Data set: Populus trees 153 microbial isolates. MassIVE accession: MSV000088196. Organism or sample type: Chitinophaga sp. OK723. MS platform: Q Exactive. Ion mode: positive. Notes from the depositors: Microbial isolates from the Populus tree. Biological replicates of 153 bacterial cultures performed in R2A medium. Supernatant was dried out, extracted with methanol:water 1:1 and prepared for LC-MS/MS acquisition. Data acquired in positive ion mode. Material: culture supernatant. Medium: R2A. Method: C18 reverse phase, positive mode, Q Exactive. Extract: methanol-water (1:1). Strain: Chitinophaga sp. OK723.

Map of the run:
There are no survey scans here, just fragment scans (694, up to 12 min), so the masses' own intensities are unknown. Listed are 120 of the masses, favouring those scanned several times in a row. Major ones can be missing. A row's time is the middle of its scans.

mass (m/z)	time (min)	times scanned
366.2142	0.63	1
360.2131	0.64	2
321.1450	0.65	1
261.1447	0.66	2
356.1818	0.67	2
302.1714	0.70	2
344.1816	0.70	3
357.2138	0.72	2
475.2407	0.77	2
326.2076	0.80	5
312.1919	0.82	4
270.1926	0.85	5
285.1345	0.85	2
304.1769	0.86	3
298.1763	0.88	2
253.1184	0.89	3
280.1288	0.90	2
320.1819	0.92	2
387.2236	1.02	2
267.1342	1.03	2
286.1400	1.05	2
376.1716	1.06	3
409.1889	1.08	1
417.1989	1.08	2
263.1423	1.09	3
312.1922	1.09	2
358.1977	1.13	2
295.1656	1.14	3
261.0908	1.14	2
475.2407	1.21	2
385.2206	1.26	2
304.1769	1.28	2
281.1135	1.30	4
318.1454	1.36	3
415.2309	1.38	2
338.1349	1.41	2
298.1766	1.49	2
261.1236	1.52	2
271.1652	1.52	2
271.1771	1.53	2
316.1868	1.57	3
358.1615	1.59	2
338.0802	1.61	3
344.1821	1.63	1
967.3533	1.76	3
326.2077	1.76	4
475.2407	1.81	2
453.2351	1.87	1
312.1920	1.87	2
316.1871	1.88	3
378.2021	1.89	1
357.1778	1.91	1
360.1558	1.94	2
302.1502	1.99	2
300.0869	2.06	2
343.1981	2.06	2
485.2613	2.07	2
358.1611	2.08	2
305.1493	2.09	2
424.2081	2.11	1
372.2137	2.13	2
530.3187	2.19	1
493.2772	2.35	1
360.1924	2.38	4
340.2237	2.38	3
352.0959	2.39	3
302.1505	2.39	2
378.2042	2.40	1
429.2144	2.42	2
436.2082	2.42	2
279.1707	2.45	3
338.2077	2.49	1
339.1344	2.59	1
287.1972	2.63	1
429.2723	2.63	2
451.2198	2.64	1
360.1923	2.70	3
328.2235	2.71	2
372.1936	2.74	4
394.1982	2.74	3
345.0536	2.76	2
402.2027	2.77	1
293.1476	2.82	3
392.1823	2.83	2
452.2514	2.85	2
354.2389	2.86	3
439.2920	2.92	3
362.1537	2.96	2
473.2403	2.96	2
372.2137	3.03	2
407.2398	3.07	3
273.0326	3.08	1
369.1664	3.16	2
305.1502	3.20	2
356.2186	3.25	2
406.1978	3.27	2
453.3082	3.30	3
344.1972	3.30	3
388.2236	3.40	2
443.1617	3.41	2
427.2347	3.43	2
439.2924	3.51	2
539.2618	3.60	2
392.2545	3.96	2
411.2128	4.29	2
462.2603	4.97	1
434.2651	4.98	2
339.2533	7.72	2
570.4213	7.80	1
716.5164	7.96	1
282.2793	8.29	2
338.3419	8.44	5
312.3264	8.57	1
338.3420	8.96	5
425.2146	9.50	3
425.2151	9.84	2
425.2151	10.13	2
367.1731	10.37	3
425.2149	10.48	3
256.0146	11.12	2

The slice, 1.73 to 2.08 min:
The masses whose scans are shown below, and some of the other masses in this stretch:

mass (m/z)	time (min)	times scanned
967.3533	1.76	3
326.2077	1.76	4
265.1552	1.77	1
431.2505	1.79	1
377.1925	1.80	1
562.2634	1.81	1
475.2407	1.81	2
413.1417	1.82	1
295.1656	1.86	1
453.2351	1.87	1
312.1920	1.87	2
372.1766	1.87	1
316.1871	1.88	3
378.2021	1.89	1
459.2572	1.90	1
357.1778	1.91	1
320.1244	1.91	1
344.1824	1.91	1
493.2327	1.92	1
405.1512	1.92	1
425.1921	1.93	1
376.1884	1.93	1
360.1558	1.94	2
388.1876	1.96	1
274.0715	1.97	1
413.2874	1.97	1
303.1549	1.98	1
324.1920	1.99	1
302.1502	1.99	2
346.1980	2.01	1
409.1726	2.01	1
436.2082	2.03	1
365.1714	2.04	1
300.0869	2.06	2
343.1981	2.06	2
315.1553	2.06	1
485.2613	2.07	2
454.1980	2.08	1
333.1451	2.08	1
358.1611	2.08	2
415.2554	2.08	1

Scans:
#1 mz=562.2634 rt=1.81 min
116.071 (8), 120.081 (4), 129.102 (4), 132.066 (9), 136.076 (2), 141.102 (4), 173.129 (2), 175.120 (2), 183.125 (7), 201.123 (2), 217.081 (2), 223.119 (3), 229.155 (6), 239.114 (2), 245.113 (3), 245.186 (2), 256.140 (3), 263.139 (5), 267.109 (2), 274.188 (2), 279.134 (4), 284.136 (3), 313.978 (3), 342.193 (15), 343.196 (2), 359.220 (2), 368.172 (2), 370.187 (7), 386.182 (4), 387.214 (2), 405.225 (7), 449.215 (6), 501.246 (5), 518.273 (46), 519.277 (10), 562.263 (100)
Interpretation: Neutral losses: CO2 to 518.273. By mass alone: 141.102 C7H13N2O+, 132.066 C5H10NO3+, 129.102 C6H13N2O+, 120.081 C8H10N+, 116.071 C5H10NO2+. No formula scored well. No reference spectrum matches.

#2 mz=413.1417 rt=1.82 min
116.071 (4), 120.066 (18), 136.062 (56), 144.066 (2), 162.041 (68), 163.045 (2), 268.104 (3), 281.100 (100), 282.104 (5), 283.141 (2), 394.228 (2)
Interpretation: [M+H]+ of C15H20N6O8. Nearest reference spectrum N6-Threonylcarbamoyladenosine, OC(C)C(NC(=O)Nc1ncnc2c1ncn2C1OC(CO)C(O)C1O)C(=O)O; the fit is partial, so an isomer is as likely.
Peaks:
120.066 C4H10NO3+
136.062 C5H6N5+
162.041 C6H4N5O+
268.104 C10H14N5O4+
281.100 C10H13N6O4+

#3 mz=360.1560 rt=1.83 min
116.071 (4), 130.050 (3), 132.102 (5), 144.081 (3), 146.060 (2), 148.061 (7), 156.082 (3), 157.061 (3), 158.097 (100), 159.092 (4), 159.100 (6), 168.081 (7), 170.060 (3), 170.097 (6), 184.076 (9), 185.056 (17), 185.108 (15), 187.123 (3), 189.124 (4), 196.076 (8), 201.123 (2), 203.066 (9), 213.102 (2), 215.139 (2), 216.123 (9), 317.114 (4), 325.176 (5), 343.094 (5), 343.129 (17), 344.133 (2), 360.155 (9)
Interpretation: C18H22N3O5+; most likely C18H21N3O5 as [M+H]+. No structure assigned. Estimated probability 0.99.
Structure candidates for C18H21N3O5 [M+H]+, most likely first:
CC1NC(C(=O)NC(CCC(=O)O)C(=O)O)Cc2c1[nH]c1ccccc21 (in silico) (0.14)
none of these (0.86)
Peaks:
132.102 C6H14NO2+
148.061 C5H10NO4+
158.097 C11H12N+
168.081 C12H10N+
170.097 C12H12N+
184.076 C12H10NO+
185.056 C7H9N2O4+
185.108 C12H13N2+
189.124 C8H17N2O3+
196.076 C13H10NO+
203.066 C7H11N2O5+
216.123 C10H18NO4+
343.129 C18H19N2O5+
360.155 precursor

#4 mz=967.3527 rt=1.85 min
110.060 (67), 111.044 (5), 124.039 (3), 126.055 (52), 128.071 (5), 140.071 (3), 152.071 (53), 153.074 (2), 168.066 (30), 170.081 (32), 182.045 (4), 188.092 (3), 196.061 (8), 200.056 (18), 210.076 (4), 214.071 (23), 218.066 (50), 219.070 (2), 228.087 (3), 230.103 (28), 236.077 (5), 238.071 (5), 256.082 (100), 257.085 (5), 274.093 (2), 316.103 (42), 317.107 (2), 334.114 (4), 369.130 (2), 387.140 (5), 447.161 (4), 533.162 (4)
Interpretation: By mass alone: 170.081 C8H12NO3+, 168.066 C8H10NO3+, 152.071 C8H10NO2+, 128.071 C6H10NO2+, 126.055 C6H8NO2+, 110.060 C6H8NO+. No formula scored well. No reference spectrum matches.

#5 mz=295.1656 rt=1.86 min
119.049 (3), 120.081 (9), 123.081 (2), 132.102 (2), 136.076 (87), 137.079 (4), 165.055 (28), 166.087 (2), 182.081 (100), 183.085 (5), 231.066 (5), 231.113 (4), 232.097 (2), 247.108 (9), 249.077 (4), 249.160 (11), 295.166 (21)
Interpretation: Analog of Gly-Tyr (NCC(=O)NC(Cc1ccc(O)cc1)C(=O)O); mass difference +56.0626, +C4H8. That gives C15H22N2O4 ([M+H]+). The formula is firmer than the structure.
Peaks:
119.049 C8H7O+
120.081 C8H10N+
136.076 C8H10NO+
165.055 C9H9O3+
182.081 C9H12NO3+
249.160 C14H21N2O2+
295.166 precursor

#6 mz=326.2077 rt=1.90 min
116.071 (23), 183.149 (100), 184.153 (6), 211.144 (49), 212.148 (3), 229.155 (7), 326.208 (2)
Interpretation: C16H28N3O4+; most likely C16H27N3O4 as [M+H]+. No structure assigned. Estimated probability 0.99.
Structure candidates for C16H27N3O4 [M+H]+, most likely first:
Pro-Ile-Pro, CCC(C)C(NC(=O)C1CCCN1)C(=O)N1CCCC1C(=O)O (0.47)
Pro-Leu-Pro, CC(C)CC(NC(=O)C1CCCN1)C(=O)N1CCCC1C(=O)O (0.14)
none of these (0.39)
Peaks:
116.071 C5H10NO2+
183.149 C10H19N2O+
211.144 C11H19N2O2+
229.155 C11H21N2O3+
326.208 precursor

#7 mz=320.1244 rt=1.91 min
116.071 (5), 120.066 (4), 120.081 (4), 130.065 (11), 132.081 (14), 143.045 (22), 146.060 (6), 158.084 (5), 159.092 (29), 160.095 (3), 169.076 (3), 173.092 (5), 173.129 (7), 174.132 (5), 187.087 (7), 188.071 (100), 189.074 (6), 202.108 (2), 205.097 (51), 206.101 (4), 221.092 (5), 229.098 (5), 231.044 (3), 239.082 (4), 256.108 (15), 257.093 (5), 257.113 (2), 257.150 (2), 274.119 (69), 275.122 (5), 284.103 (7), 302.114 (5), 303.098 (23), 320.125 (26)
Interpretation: Tentatively aspartyltryptophan, NC(CC(=O)O)C(=O)NC(Cc1c[nH]c2ccccc12)C(=O)O or a related isomer (C15H17N3O5, [M+H]+). Estimated probability 0.53.
Peaks:
116.071 C5H10NO2+
130.065 C9H8N+
132.081 C9H10N+
143.045 C5H7N2O3+
146.060 C9H8NO+
159.092 C10H11N2+
173.092 C7H13N2O3+
187.087 C11H11N2O+
188.071 C11H10NO2+
205.097 C11H13N2O2+
221.092 C11H13N2O3+
229.098 C13H13N2O2+
256.108 C14H14N3O2+
257.093 C14H13N2O3+
274.119 C14H16N3O3+
284.103 C15H14N3O3+
302.114 C15H16N3O4+
303.098 C15H15N2O5+
320.125 precursor

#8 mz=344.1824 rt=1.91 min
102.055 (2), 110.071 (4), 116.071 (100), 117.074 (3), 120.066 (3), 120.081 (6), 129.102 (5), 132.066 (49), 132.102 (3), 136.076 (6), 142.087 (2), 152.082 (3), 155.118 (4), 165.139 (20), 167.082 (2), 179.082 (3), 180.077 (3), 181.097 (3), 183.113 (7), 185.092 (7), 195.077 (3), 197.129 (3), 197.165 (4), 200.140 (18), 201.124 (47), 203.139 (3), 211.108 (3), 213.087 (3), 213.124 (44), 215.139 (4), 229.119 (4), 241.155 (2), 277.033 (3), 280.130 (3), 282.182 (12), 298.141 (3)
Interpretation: C15H26N3O6+; most likely C15H25N3O6 as [M+H]+. No structure assigned. Estimated probability 0.99.
Peaks:
116.071 C5H10NO2+
120.081 C8H10N+
129.102 C6H13N2O+
132.066 C5H10NO3+
136.076 C8H10NO+
165.139 C10H17N2+
183.113 C9H15N2O2+
185.092 C8H13N2O3+
200.140 C9H18N3O2+
201.124 C9H17N2O3+
213.124 C10H17N2O3+
282.182 C14H24N3O3+

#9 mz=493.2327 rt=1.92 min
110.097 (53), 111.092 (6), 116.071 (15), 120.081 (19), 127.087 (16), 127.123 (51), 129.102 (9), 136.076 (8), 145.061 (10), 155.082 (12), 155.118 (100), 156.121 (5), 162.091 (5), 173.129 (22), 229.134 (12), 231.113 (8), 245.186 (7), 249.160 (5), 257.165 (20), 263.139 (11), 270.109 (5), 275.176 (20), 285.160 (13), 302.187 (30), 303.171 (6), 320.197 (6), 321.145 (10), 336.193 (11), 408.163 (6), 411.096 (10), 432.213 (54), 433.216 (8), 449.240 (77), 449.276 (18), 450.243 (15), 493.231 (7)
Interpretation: By mass alone: 173.129 C8H17N2O2+, 155.118 C8H15N2O+, 155.082 C7H11N2O2+, 145.061 C5H9N2O3+, 136.076 C8H10NO+, 129.102 C6H13N2O+, 127.123 C7H15N2+, 127.087 C6H11N2O+, 120.081 C8H10N+, 116.071 C5H10NO2+, 111.092 C6H11N2+, 110.097 C7H12N+. Commonly read as 120.081 (phenylalanine immonium), though other structures fit. No formula scored well. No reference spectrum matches.

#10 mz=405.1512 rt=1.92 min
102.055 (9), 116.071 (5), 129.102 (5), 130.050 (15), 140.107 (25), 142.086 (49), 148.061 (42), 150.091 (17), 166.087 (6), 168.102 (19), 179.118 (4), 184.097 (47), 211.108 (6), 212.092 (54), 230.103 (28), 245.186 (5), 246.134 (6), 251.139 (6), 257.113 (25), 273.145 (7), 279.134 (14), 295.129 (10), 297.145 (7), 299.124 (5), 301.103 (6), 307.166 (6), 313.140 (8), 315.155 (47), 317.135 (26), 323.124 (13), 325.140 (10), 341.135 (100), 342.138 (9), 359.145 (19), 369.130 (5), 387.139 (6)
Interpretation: Ion formula probably C16H25N2O10+. Estimated probability 0.68.
Peaks:
102.055 C4H8NO2+
116.071 C5H10NO2+
129.102 C6H13N2O+
130.050 C5H8NO3+
140.107 C8H14NO+
142.086 C7H12NO2+
148.061 C5H10NO4+
150.091 C9H12NO+
166.087 C9H12NO2+
168.102 C9H14NO2+
179.118 C10H15N2O+
184.097 C9H14NO3+
211.108 C10H15N2O3+
212.092 C10H14NO4+
230.103 C10H16NO5+
246.134 C11H20NO5+
251.139 C13H19N2O3+
257.113 C11H17N2O5+
273.145 C12H21N2O5+
279.134 C14H19N2O4+
295.129 C14H19N2O5+
297.145 C14H21N2O5+
299.124 C13H19N2O6+
301.103 C12H17N2O7+
313.140 C14H21N2O6+
315.155 C14H23N2O6+
317.135 C13H21N2O7+
323.124 C15H19N2O6+
325.140 C15H21N2O6+
341.135 C15H21N2O7+
359.145 C15H23N2O8+
369.130 C16H21N2O8+
387.139 C16H23N2O9+

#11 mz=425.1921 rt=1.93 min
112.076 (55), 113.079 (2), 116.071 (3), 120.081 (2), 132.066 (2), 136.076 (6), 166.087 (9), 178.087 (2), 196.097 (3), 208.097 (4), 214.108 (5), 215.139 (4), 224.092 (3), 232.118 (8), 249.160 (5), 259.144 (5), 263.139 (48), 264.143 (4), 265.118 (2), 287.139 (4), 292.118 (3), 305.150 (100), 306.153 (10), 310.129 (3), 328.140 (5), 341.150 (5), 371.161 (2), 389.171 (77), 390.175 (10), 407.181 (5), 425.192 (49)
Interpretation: C20H29N2O8+; most likely C20H28N2O8 as [M+H]+. No structure assigned. Estimated probability 0.99. Class: Carboxylic acids and derivatives.
Peaks:
112.076 C6H10NO+
136.076 C8H10NO+
166.087 C9H12NO2+
208.097 C11H14NO3+
214.108 C10H16NO4+
232.118 C10H18NO5+
249.160 C14H21N2O2+
259.144 C15H19N2O2+
263.139 C14H19N2O3+
305.150 C16H21N2O4+
328.140 C15H22NO7+
341.150 C19H21N2O4+
389.171 C20H25N2O6+
407.181 C20H27N2O7+
425.192 precursor

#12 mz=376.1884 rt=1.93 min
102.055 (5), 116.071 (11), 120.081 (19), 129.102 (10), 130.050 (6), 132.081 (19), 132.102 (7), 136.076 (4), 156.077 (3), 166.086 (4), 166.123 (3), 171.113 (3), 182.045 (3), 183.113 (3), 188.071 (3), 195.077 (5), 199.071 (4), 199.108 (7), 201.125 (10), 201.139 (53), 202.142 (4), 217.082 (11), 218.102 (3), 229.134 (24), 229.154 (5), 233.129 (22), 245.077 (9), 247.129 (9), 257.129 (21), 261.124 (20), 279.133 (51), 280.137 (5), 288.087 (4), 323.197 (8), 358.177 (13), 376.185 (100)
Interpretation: Neutral losses: H2O to 358.177. By mass alone: 171.113 C8H15N2O2+, 166.123 C10H16NO+, 156.077 C6H10N3O2+, 136.076 C8H10NO+, 132.102 C6H14NO2+, 132.081 C9H10N+, 130.050 C5H8NO3+, 129.102 C6H13N2O+, 120.081 C8H10N+, 116.071 C5H10NO2+, 102.055 C4H8NO2+. Commonly read as 120.081 (phenylalanine immonium), though other structures fit. No formula scored well. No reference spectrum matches.

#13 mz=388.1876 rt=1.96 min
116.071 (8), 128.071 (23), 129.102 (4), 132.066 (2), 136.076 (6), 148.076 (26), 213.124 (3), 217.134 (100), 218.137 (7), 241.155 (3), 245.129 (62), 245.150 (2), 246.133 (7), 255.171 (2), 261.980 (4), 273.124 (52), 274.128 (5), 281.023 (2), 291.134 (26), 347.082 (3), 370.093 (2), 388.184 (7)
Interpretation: Ion formula probably C20H26N3O5+. Estimated probability 0.79.
Peaks:
116.071 C5H10NO2+
128.071 C6H10NO2+
129.102 C6H13N2O+
136.076 C8H10NO+
148.076 C9H10NO+
217.134 C13H17N2O+
245.129 C14H17N2O2+
273.124 C15H17N2O3+
291.134 C15H19N2O4+
388.184 precursor

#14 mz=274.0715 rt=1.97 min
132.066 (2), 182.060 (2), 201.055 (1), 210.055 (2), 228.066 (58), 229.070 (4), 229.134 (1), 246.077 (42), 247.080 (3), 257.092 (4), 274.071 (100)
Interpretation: C14H12NO5+; most likely C14H11NO5 as [M+H]+. No structure assigned. Estimated probability 0.94.
Peaks:
228.066 C13H10NO3+
246.077 C13H12NO4+
274.071 precursor

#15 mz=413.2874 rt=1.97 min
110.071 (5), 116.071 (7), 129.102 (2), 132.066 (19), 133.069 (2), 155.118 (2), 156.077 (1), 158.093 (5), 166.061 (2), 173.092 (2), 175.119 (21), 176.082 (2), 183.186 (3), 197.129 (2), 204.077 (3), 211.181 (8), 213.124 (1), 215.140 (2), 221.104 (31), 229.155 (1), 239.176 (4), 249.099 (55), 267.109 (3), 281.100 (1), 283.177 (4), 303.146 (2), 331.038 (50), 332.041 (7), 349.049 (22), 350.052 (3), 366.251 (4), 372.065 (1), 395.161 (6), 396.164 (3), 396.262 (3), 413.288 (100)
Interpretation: Ion formula C19H37N6O4+; adduct and structure open. This scan alone may not settle the call.

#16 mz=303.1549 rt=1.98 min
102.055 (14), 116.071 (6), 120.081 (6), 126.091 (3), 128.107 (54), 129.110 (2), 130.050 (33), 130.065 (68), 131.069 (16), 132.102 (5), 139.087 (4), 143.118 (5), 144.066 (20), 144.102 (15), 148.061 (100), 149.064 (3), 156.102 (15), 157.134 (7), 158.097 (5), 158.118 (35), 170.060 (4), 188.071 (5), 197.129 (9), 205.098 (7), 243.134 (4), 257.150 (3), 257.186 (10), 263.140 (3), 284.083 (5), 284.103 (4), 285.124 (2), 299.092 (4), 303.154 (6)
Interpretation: C13H23N2O6+; most likely C13H22N2O6 as [M+H]+. No structure assigned. Estimated probability 0.99.
Structure candidates for C13H22N2O6 [M+H]+, most likely first:
CC(=O)NC(CC(C)C)C(=O)NC(CCC(=O)O)C(=O)O (in silico) (0.10)
CCC(C)C(NC(C)=O)C(=O)NC(CCC(=O)O)C(=O)O (in silico) (0.03)
none of these (0.87)
Peaks:
102.055 C4H8NO2+
116.071 C5H10NO2+
120.081 C8H10N+
128.107 C7H14NO+
130.050 C5H8NO3+
130.065 C9H8N+
132.102 C6H14NO2+
139.087 C7H11N2O+
143.118 C7H15N2O+
144.066 C6H10NO3+
144.102 C7H14NO2+
148.061 C5H10NO4+
156.102 C8H14NO2+
157.134 C8H17N2O+
158.097 C11H12N+
158.118 C8H16NO2+
170.060 C11H8NO+
188.071 C11H10NO2+
197.129 C10H17N2O2+
205.098 C11H13N2O2+
243.134 C11H19N2O4+
303.154 precursor

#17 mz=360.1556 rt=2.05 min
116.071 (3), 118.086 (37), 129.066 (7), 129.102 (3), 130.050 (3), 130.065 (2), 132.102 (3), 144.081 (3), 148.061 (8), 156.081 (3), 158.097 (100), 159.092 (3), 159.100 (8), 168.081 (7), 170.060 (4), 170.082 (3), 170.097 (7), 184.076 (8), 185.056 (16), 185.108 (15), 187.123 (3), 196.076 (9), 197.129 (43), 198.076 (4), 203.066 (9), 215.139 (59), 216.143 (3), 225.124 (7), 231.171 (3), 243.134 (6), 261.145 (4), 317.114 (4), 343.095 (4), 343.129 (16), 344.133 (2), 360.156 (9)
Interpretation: C18H22N3O5+; most likely C18H21N3O5 as [M+H]+. No structure assigned. Estimated probability 0.99.
Structure candidates for C18H21N3O5 [M+H]+, most likely first:
CC1NC(C(=O)NC(CCC(=O)O)C(=O)O)Cc2c1[nH]c1ccccc21 (in silico) (0.17)
none of these (0.83)
Peaks:
118.086 C5H12NO2+
129.066 C5H9N2O2+
148.061 C5H10NO4+
158.097 C11H12N+
168.081 C12H10N+
170.097 C12H12N+
184.076 C12H10NO+
185.056 C7H9N2O4+
185.108 C12H13N2+
196.076 C13H10NO+
197.129 C10H17N2O2+
198.076 C9H12NO4+
203.066 C7H11N2O5+
225.124 C11H17N2O3+
317.114 C16H17N2O5+
343.129 C18H19N2O5+
360.156 precursor

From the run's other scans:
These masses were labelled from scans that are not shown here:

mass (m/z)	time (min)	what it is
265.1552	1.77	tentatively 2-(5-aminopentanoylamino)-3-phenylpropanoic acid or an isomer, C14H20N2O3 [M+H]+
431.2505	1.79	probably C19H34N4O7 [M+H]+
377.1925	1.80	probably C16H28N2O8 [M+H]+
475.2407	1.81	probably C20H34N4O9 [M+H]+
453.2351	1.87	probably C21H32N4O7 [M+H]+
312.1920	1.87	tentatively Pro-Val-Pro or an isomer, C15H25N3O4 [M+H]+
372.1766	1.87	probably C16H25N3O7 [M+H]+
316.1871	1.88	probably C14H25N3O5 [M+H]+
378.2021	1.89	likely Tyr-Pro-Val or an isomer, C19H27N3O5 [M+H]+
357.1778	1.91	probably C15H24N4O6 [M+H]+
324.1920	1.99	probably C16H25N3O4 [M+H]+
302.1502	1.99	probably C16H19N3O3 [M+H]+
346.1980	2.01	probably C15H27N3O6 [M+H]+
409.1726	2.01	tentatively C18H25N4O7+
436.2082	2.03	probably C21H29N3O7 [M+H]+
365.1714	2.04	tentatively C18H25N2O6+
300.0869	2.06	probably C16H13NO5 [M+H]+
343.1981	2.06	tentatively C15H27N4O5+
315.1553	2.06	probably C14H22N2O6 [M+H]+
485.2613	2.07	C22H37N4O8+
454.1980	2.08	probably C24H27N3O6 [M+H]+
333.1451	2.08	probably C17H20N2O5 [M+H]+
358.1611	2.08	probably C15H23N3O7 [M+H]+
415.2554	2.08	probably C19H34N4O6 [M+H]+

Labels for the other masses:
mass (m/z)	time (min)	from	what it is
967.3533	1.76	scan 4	no label
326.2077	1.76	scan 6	probably C16H27N3O4 [M+H]+
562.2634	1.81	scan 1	no label
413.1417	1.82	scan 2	tentatively N6-Threonylcarbamoyladenosine or an isomer, C15H20N6O8 [M+H]+
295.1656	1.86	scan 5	probably C15H22N2O4 [M+H]+
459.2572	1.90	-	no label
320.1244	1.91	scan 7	tentatively aspartyltryptophan or an isomer, C15H17N3O5 [M+H]+
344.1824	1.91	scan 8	probably C15H25N3O6 [M+H]+
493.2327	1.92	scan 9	no label
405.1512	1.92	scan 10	tentatively C16H25N2O10+
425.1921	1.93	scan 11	probably C20H28N2O8 [M+H]+
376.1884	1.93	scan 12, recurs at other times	no label (perhaps background, or a peak's tail)
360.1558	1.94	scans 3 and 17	probably C18H21N3O5 [M+H]+
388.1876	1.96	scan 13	tentatively C20H26N3O5+
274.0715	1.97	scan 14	probably C14H11NO5 [M+H]+
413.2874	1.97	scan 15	probably C19H37N6O4+
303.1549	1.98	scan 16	probably C13H22N2O6 [M+H]+